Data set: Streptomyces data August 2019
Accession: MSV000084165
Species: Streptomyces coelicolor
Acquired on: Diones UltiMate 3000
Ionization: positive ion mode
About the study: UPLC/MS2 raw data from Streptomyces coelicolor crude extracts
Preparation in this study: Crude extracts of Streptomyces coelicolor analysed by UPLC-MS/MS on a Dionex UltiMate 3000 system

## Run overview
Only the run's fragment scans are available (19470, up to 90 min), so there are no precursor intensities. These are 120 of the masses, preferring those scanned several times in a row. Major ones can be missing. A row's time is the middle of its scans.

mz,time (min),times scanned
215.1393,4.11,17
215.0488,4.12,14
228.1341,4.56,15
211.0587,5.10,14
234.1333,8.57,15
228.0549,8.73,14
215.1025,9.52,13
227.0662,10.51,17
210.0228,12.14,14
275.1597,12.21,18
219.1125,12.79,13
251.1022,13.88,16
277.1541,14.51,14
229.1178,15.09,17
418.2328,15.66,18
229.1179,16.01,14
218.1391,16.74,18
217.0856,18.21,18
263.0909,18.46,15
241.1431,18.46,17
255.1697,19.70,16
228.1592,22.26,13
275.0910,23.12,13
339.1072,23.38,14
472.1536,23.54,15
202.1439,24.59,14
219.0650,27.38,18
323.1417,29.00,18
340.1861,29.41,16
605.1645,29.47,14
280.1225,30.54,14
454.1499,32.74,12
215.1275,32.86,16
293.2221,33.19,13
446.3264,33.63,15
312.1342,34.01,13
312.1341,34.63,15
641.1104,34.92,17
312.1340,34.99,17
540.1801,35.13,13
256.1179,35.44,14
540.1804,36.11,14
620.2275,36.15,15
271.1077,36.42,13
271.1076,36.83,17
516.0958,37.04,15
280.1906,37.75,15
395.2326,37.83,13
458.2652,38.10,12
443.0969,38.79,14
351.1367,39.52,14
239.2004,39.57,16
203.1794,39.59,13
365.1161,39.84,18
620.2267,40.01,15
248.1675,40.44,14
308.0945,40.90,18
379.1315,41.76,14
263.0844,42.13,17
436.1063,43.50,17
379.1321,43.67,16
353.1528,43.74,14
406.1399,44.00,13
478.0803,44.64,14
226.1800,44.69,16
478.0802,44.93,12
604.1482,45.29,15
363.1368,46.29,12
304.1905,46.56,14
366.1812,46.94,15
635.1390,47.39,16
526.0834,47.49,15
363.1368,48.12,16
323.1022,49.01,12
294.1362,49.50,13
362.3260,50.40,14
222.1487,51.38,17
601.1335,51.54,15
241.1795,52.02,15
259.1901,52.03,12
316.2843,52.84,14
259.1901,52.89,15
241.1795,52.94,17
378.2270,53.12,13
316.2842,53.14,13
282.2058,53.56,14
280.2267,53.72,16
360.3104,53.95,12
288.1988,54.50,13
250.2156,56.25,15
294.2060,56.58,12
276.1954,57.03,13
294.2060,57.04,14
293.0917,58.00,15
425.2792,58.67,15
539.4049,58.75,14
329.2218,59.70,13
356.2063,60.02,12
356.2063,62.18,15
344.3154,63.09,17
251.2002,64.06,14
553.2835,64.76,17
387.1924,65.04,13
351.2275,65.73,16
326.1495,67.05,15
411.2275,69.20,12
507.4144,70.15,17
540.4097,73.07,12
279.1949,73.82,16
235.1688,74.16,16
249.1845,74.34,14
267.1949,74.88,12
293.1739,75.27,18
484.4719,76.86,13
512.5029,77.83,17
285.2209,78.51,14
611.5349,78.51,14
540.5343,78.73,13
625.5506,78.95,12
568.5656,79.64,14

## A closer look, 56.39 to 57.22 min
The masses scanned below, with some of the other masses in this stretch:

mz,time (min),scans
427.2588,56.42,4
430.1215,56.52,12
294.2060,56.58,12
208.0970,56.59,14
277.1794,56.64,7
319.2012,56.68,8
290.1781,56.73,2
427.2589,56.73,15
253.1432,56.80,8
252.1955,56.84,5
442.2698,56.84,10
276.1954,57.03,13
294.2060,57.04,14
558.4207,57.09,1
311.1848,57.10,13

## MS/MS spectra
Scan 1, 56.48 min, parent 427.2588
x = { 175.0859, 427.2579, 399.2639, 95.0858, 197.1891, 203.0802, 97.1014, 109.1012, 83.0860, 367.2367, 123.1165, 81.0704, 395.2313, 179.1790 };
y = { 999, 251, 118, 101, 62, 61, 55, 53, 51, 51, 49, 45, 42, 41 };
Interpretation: C25H35N2O4+; most likely C25H34N2O4 as [M+H]+. No structure assigned. A better scan would help confirm this.
Assigned peaks:
  m/z 81.0704 C6H9+
  m/z 83.0860 C6H11+
  m/z 95.0858 C7H11+
  m/z 97.1014 C7H13+
  m/z 109.1012 C8H13+
  m/z 123.1165 C9H15+
  m/z 175.0859 C10H11N2O+
  m/z 179.1790 C13H23+
  m/z 197.1891 C13H25O+
  m/z 203.0802 C11H11N2O2+
  m/z 367.2367 C23H31N2O2+
  m/z 395.2313 C24H31N2O3+
  m/z 399.2639 C24H35N2O3+
  m/z 427.2579 precursor

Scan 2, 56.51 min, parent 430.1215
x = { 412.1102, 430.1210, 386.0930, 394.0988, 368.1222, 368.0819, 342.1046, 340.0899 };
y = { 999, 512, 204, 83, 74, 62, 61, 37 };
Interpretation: Ranked ion formulas (unconfirmed): C24H20N3O3S+, score 0.37. Neutral losses: H2O to 412.1102.

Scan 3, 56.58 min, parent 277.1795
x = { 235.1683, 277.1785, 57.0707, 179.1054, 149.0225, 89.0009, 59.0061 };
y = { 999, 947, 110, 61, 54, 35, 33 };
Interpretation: Tentatively (2,6-ditert-butyl-4-formylphenyl) acetate, CC(=O)Oc1c(C(C)(C)C)cc(C=O)cc1C(C)(C)C or a related isomer (C17H24O3, [M+H]+).
Assigned peaks:
  m/z 57.0707 C4H9+
  m/z 149.0225 C8H5O3+
  m/z 179.1054 C11H15O2+
  m/z 235.1683 C15H23O2+
  m/z 277.1785 precursor
Ranked candidates for C17H24O3 [M+H]+:
  (2,6-ditert-butyl-4-formylphenyl) acetate, CC(=O)Oc1c(C(C)(C)C)cc(C=O)cc1C(C)(C)C: 21%
  (2,4-ditert-butyl-6-formylphenyl) acetate, CC(=O)Oc1c(C=O)cc(C(C)(C)C)cc1C(C)(C)C: 5%
  (3,6-ditert-butyl-2-formylphenyl) acetate, CC(=O)Oc1c(C(C)(C)C)ccc(C(C)(C)C)c1C=O: 3%
  CC(=O)OC=C1C=C(C(C)(C)C)C(=O)C(C(C)(C)C)=C1: 3%
  other: 68%

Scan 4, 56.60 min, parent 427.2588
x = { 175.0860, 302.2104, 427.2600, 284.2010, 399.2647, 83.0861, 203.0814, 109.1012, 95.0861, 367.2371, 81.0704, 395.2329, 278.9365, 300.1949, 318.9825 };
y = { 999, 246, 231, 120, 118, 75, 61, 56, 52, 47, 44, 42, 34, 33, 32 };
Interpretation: Best ion formula, uncertain: C25H35N2O4+.
Assigned peaks:
  m/z 81.0704 C6H9+
  m/z 83.0861 C6H11+
  m/z 95.0861 C7H11+
  m/z 109.1012 C8H13+
  m/z 175.0860 C10H11N2O+
  m/z 203.0814 C11H11N2O2+
  m/z 284.2010 C19H26NO+
  m/z 302.2104 C19H28NO2+
  m/z 367.2371 C23H31N2O2+
  m/z 395.2329 C24H31N2O3+
  m/z 399.2647 C24H35N2O3+
  m/z 427.2600 precursor

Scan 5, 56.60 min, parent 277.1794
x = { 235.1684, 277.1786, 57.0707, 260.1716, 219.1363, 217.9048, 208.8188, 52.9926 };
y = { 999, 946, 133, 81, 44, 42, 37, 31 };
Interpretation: C17H25O3+; most likely C17H24O3 as [M+H]+. No structure assigned.
Assigned peaks:
  m/z 57.0707 C4H9+
  m/z 219.1363 C14H19O2+
  m/z 235.1684 C15H23O2+
  m/z 277.1786 precursor
Ranked candidates for C17H24O3 [M+H]+:
  (2,6-ditert-butyl-4-formylphenyl) acetate, CC(=O)Oc1c(C(C)(C)C)cc(C=O)cc1C(C)(C)C: 21%
  (2,4-ditert-butyl-6-formylphenyl) acetate, CC(=O)Oc1c(C=O)cc(C(C)(C)C)cc1C(C)(C)C: 5%
  (3,6-ditert-butyl-2-formylphenyl) acetate, CC(=O)Oc1c(C(C)(C)C)ccc(C(C)(C)C)c1C=O: 3%
  CC(=O)OC=C1C=C(C(C)(C)C)C(=O)C(C(C)(C)C)=C1: 3%
  other: 68%

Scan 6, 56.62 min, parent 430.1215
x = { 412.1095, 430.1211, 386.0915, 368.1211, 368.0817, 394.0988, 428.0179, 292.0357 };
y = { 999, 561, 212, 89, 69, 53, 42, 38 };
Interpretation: Neutral losses: H2O to 412.1095.

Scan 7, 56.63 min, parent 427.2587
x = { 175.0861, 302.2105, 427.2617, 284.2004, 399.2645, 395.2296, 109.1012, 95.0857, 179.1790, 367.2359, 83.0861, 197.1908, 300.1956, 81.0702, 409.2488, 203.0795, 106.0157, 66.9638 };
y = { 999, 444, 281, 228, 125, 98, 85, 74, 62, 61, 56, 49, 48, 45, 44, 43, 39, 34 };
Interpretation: Best ion formula, uncertain: C25H35N2O4+.
Assigned peaks:
  m/z 81.0702 C6H9+
  m/z 83.0861 C6H11+
  m/z 95.0857 C7H11+
  m/z 109.1012 C8H13+
  m/z 175.0861 C10H11N2O+
  m/z 179.1790 C13H23+
  m/z 197.1908 C13H25O+
  m/z 284.2004 C19H26NO+
  m/z 300.1956 C19H26NO2+
  m/z 302.2105 C19H28NO2+
  m/z 367.2359 C23H31N2O2+
  m/z 395.2296 C24H31N2O3+
  m/z 399.2645 C24H35N2O3+
  m/z 409.2488 C25H33N2O3+
  m/z 427.2617 precursor

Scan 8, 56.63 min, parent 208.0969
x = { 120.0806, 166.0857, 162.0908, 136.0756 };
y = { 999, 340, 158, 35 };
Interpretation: Tentatively N-acetylphenylalanine, CC(=O)NC(Cc1ccccc1)C(=O)O (C11H13NO3, [M+H]+). Likely class: Carboxylic acids and derivatives.
Assigned peaks:
  m/z 120.0806 C8H10N+
  m/z 162.0908 C10H12NO+
  m/z 166.0857 C9H12NO2+
Ranked candidates for C11H13NO3 [M+H]+:
  N-acetylphenylalanine, CC(=O)NC(Cc1ccccc1)C(=O)O: 61%
  other: 39%

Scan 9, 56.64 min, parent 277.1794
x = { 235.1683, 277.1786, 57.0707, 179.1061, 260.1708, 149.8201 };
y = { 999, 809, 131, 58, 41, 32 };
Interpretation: Tentatively (2,6-ditert-butyl-4-formylphenyl) acetate, CC(=O)Oc1c(C(C)(C)C)cc(C=O)cc1C(C)(C)C or a related isomer (C17H24O3, [M+H]+).
Assigned peaks:
  m/z 57.0707 C4H9+
  m/z 179.1061 C11H15O2+
  m/z 235.1683 C15H23O2+
  m/z 277.1786 precursor
Ranked candidates for C17H24O3 [M+H]+:
  (2,6-ditert-butyl-4-formylphenyl) acetate, CC(=O)Oc1c(C(C)(C)C)cc(C=O)cc1C(C)(C)C: 21%
  (2,4-ditert-butyl-6-formylphenyl) acetate, CC(=O)Oc1c(C=O)cc(C(C)(C)C)cc1C(C)(C)C: 5%
  (3,6-ditert-butyl-2-formylphenyl) acetate, CC(=O)Oc1c(C(C)(C)C)ccc(C(C)(C)C)c1C=O: 3%
  CC(=O)OC=C1C=C(C(C)(C)C)C(=O)C(C(C)(C)C)=C1: 3%
  other: 68%

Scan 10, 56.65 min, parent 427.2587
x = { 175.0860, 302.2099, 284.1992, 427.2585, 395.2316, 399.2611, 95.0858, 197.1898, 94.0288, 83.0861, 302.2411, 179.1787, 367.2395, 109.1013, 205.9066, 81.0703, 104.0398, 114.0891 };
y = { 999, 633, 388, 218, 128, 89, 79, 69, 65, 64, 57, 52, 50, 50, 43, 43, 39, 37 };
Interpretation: Best ion formula, uncertain: C25H35N2O4+.
Assigned peaks:
  m/z 81.0703 C6H9+
  m/z 83.0861 C6H11+
  m/z 94.0288 C5H4NO+
  m/z 95.0858 C7H11+
  m/z 109.1013 C8H13+
  m/z 175.0860 C10H11N2O+
  m/z 179.1787 C13H23+
  m/z 197.1898 C13H25O+
  m/z 284.1992 C19H26NO+
  m/z 302.2099 C19H28NO2+
  m/z 395.2316 C24H31N2O3+
  m/z 399.2611 C24H35N2O3+
  m/z 427.2585 precursor

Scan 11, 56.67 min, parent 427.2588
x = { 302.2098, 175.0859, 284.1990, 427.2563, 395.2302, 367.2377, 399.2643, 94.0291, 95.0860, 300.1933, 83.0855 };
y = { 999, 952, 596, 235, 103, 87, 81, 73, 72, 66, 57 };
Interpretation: Best ion formula, uncertain: C25H35N2O4+.
Assigned peaks:
  m/z 83.0855 C6H11+
  m/z 94.0291 C5H4NO+
  m/z 95.0860 C7H11+
  m/z 175.0859 C10H11N2O+
  m/z 284.1990 C19H26NO+
  m/z 300.1933 C19H26NO2+
  m/z 302.2098 C19H28NO2+
  m/z 367.2377 C23H31N2O2+
  m/z 395.2302 C24H31N2O3+
  m/z 399.2643 C24H35N2O3+
  m/z 427.2563 precursor

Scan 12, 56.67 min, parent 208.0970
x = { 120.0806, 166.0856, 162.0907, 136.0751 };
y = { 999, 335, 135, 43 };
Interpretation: Tentatively N-acetylphenylalanine, CC(=O)NC(Cc1ccccc1)C(=O)O (C11H13NO3, [M+H]+).
Assigned peaks:
  m/z 120.0806 C8H10N+
  m/z 136.0751 C8H10NO+
  m/z 162.0907 C10H12NO+
  m/z 166.0856 C9H12NO2+
Ranked candidates for C11H13NO3 [M+H]+:
  N-acetylphenylalanine, CC(=O)NC(Cc1ccccc1)C(=O)O: 61%
  other: 39%

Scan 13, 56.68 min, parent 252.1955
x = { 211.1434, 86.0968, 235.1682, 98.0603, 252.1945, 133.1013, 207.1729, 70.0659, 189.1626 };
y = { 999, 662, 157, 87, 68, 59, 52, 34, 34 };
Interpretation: Composition C15H26NO2+; not identified further. Much of the strong signal is not assigned to this ion.

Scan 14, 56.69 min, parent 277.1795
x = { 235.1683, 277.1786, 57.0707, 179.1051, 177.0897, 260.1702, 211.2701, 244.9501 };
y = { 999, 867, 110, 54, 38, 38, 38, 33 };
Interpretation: Tentatively (2,6-ditert-butyl-4-formylphenyl) acetate, CC(=O)Oc1c(C(C)(C)C)cc(C=O)cc1C(C)(C)C or a related isomer (C17H24O3, [M+H]+).
Assigned peaks:
  m/z 57.0707 C4H9+
  m/z 179.1051 C11H15O2+
  m/z 235.1683 C15H23O2+
  m/z 277.1786 precursor
Ranked candidates for C17H24O3 [M+H]+:
  (2,6-ditert-butyl-4-formylphenyl) acetate, CC(=O)Oc1c(C(C)(C)C)cc(C=O)cc1C(C)(C)C: 21%
  (2,4-ditert-butyl-6-formylphenyl) acetate, CC(=O)Oc1c(C=O)cc(C(C)(C)C)cc1C(C)(C)C: 5%
  (3,6-ditert-butyl-2-formylphenyl) acetate, CC(=O)Oc1c(C(C)(C)C)ccc(C(C)(C)C)c1C=O: 3%
  CC(=O)OC=C1C=C(C(C)(C)C)C(=O)C(C(C)(C)C)=C1: 3%
  other: 68%

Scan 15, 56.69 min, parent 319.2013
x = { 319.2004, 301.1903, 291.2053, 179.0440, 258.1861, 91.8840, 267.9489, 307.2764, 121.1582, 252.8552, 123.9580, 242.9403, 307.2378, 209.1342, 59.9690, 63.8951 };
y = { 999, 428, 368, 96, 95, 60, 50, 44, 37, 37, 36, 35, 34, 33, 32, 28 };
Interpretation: Ranked ion formulas (unconfirmed): C18H27N2O3+, score 0.95. Top candidate: [M+H]+ of C18H26N2O3. Assuming C18H27N2O3+: fragment formulas: 301.1903 C18H25N2O2+, 291.2053 C17H27N2O2+, 258.1861 C17H24NO+, 179.0440 C8H7N2O3+. Neutral losses: H2O to 301.1903, CO to 291.2053.

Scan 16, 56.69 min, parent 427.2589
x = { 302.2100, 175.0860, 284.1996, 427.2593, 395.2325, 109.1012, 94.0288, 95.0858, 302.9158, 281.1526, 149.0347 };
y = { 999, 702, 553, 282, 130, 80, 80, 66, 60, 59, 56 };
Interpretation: C25H35N2O4+; most likely C25H34N2O4 as [M+H]+. No structure assigned.
Assigned peaks:
  m/z 94.0288 C5H4NO+
  m/z 95.0858 C7H11+
  m/z 109.1012 C8H13+
  m/z 149.0347 C7H5N2O2+
  m/z 175.0860 C10H11N2O+
  m/z 281.1526 C19H21O2+
  m/z 284.1996 C19H26NO+
  m/z 302.2100 C19H28NO2+
  m/z 395.2325 C24H31N2O3+
  m/z 427.2593 precursor

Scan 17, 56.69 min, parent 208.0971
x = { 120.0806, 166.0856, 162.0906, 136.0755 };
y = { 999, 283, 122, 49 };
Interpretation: Tentatively N-acetylphenylalanine, CC(=O)NC(Cc1ccccc1)C(=O)O (C11H13NO3, [M+H]+). Likely class: Carboxylic acids and derivatives.
Assigned peaks:
  m/z 120.0806 C8H10N+
  m/z 136.0755 C8H10NO+
  m/z 162.0906 C10H12NO+
  m/z 166.0856 C9H12NO2+
Ranked candidates for C11H13NO3 [M+H]+:
  N-acetylphenylalanine, CC(=O)NC(Cc1ccccc1)C(=O)O: 61%
  other: 39%

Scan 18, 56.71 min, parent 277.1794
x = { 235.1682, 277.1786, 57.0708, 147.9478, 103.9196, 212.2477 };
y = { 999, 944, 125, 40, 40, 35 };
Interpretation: C17H25O3+; most likely C17H24O3 as [M+H]+. No structure assigned.
Assigned peaks:
  m/z 57.0708 C4H9+
  m/z 235.1682 C15H23O2+
  m/z 277.1786 precursor
Ranked candidates for C17H24O3 [M+H]+:
  (2,6-ditert-butyl-4-formylphenyl) acetate, CC(=O)Oc1c(C(C)(C)C)cc(C=O)cc1C(C)(C)C: 16%
  (2,4-ditert-butyl-6-formylphenyl) acetate, CC(=O)Oc1c(C=O)cc(C(C)(C)C)cc1C(C)(C)C: 9%
  C=C(C)Cc1c(O)cc(C(C)(C)C)c(OC(C)=O)c1C: 5%
  other: 70%

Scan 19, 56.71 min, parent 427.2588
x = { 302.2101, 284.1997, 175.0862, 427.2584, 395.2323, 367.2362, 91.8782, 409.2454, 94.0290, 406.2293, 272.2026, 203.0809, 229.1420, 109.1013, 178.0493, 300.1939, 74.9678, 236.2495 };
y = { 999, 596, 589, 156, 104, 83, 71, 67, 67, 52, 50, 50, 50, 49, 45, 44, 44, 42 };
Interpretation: C25H35N2O4+; most likely C25H34N2O4 as [M+H]+. No structure assigned.
Assigned peaks:
  m/z 94.0290 C5H4NO+
  m/z 109.1013 C8H13+
  m/z 175.0862 C10H11N2O+
  m/z 178.0493 C9H8NO3+
  m/z 203.0809 C11H11N2O2+
  m/z 229.1420 C12H21O4+
  m/z 284.1997 C19H26NO+
  m/z 300.1939 C19H26NO2+
  m/z 302.2101 C19H28NO2+
  m/z 367.2362 C23H31N2O2+
  m/z 395.2323 C24H31N2O3+
  m/z 409.2454 C25H33N2O3+
  m/z 427.2584 precursor

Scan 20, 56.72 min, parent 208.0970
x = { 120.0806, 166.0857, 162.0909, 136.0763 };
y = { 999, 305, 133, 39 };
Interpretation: Tentatively N-acetylphenylalanine, CC(=O)NC(Cc1ccccc1)C(=O)O (C11H13NO3, [M+H]+). Likely class: Carboxylic acids and derivatives.
Assigned peaks:
  m/z 120.0806 C8H10N+
  m/z 162.0909 C10H12NO+
  m/z 166.0857 C9H12NO2+
Ranked candidates for C11H13NO3 [M+H]+:
  N-acetylphenylalanine, CC(=O)NC(Cc1ccccc1)C(=O)O: 61%
  other: 39%

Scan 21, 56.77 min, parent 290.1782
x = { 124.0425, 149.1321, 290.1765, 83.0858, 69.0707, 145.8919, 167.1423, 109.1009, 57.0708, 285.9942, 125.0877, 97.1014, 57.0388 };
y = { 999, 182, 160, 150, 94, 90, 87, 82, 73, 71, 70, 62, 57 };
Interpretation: Composition C14H28NO3S+; not identified further.
Assigned peaks:
  m/z 69.0707 C5H9+
  m/z 83.0858 C6H11+
  m/z 97.1014 C7H13+
  m/z 109.1009 C8H13+
  m/z 124.0425 C3H10NO2S+
  m/z 149.1321 C11H17+
  m/z 167.1423 C11H19O+
  m/z 290.1765 precursor

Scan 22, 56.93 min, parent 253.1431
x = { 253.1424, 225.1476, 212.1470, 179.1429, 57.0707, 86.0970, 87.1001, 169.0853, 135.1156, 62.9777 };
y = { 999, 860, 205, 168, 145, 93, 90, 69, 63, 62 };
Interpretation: Neutral losses: CO to 225.1476, C2H2O3 to 179.1429. Low-mass fragments fit 86.0970 C5H12N+, 57.0707 C4H9+.

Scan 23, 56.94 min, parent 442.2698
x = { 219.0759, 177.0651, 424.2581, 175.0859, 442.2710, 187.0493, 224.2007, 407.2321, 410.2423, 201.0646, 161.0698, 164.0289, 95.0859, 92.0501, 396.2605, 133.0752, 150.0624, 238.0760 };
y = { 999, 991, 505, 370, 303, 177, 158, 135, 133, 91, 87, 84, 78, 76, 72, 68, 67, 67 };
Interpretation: Best ion formula, uncertain: C25H36N3O4+.
Assigned peaks:
  m/z 92.0501 C6H6N+
  m/z 95.0859 C7H11+
  m/z 133.0752 C8H9N2+
  m/z 161.0698 C9H9N2O+
  m/z 175.0859 C10H11N2O+
  m/z 177.0651 C9H9N2O2+
  m/z 187.0493 C10H7N2O2+
  m/z 201.0646 C11H9N2O2+
  m/z 219.0759 C11H11N2O3+
  m/z 224.2007 C14H26NO+
  m/z 407.2321 C25H31N2O3+
  m/z 410.2423 C24H32N3O3+
  m/z 424.2581 C25H34N3O3+
  m/z 442.2710 precursor

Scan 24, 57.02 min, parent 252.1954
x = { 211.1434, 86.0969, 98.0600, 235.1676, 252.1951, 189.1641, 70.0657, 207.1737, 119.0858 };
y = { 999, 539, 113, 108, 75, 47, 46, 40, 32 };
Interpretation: Composition C15H26NO2+; not identified further. Much of the strong signal is not assigned to this ion.

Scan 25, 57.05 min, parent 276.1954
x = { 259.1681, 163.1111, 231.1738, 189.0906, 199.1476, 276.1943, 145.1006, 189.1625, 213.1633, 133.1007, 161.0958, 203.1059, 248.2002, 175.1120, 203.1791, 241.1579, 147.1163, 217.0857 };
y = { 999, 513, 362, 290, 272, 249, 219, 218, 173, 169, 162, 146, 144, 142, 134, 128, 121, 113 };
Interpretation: Best ion formula, uncertain: C17H26NO2+.
Assigned peaks:
  m/z 133.1007 C10H13+
  m/z 145.1006 C11H13+
  m/z 147.1163 C11H15+
  m/z 161.0958 C11H13O+
  m/z 163.1111 C11H15O+
  m/z 175.1120 C12H15O+
  m/z 189.0906 C12H13O2+
  m/z 189.1625 C14H21+
  m/z 199.1476 C15H19+
  m/z 203.1059 C13H15O2+
  m/z 203.1791 C15H23+
  m/z 213.1633 C16H21+
  m/z 231.1738 C16H23O+
  m/z 241.1579 C17H21O+
  m/z 248.2002 C16H26NO+
  m/z 259.1681 C17H23O2+
  m/z 276.1943 precursor

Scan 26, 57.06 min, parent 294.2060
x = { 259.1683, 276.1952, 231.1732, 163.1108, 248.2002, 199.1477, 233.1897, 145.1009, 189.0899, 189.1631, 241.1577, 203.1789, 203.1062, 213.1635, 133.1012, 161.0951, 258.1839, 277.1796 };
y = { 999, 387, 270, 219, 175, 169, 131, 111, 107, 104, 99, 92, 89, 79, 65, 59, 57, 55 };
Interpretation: Composition C17H28NO3+; not identified further.
Assigned peaks:
  m/z 133.1012 C10H13+
  m/z 145.1009 C11H13+
  m/z 161.0951 C11H13O+
  m/z 163.1108 C11H15O+
  m/z 189.1631 C14H21+
  m/z 199.1477 C15H19+
  m/z 203.1789 C15H23+
  m/z 213.1635 C16H21+
  m/z 231.1732 C16H23O+
  m/z 233.1897 C16H25O+
  m/z 241.1577 C17H21O+
  m/z 248.2002 C16H26NO+
  m/z 258.1839 C17H24NO+
  m/z 259.1683 C17H23O2+
  m/z 276.1952 C17H26NO2+
  m/z 277.1796 C17H25O3+

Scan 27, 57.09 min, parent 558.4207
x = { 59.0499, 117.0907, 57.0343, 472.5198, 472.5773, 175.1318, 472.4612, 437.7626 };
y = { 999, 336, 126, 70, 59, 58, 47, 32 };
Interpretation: Likely PPG (9), CC(O)COC(C)COC(C)COC(C)COC(C)COC(C)COC(C)COC(C)COC(C)CO (C27H56O10, [M+NH4]+). Likely class: Organooxygen compounds.
Assigned peaks:
  m/z 57.0343 C3H5O+
  m/z 59.0499 C3H7O+
  m/z 117.0907 C6H13O2+
  m/z 175.1318 C9H19O3+
Ranked candidates for C27H56O10 [M+NH4]+:
  PPG (9), CC(O)COC(C)COC(C)COC(C)COC(C)COC(C)COC(C)COC(C)COC(C)CO: 86%
  other: 14%

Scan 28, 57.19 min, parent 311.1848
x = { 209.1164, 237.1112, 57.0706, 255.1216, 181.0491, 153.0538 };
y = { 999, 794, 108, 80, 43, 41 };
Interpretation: C17H27O5+; most likely C17H26O5 as [M+H]+. No structure assigned.
Assigned peaks:
  m/z 57.0706 C4H9+
  m/z 153.0538 C8H9O3+
  m/z 181.0491 C9H9O4+
  m/z 209.1164 C12H17O3+
  m/z 237.1112 C13H17O4+
  m/z 255.1216 C13H19O5+

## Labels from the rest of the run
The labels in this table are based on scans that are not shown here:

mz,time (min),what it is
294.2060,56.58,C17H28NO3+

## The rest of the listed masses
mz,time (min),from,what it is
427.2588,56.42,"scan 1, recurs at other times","probably C25H34N2O4 [M+H]+ (perhaps background, or a peak's tail)"
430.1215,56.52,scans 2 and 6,unknown
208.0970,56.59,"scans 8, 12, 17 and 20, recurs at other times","tentatively N-acetylphenylalanine, C11H13NO3 [M+H]+ (perhaps background, or a peak's tail)"
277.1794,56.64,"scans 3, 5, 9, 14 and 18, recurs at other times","tentatively (2,6-ditert-butyl-4-formylphenyl) acetate or an isomer, C17H24O3 [M+H]+, usually a lab contaminant (perhaps background, or a peak's tail)"
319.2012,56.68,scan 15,unknown
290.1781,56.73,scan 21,C14H28NO3S+
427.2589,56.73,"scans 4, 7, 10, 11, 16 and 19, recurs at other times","probably C25H34N2O4 [M+H]+ (perhaps background, or a peak's tail)"
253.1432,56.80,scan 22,unknown
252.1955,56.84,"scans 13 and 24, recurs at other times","probably C15H26NO2+ (the spectrum may be mixed) (perhaps background, or a peak's tail)"
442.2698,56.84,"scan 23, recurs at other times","tentatively C25H36N3O4+ (perhaps background, or a peak's tail)"
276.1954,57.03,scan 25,tentatively C17H26NO2+
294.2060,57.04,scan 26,C17H28NO3+
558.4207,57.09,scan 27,"likely PPG (9), C27H56O10 [M+NH4]+, usually a lab contaminant"
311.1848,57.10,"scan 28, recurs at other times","probably C17H26O5 [M+H]+ (perhaps background, or a peak's tail)"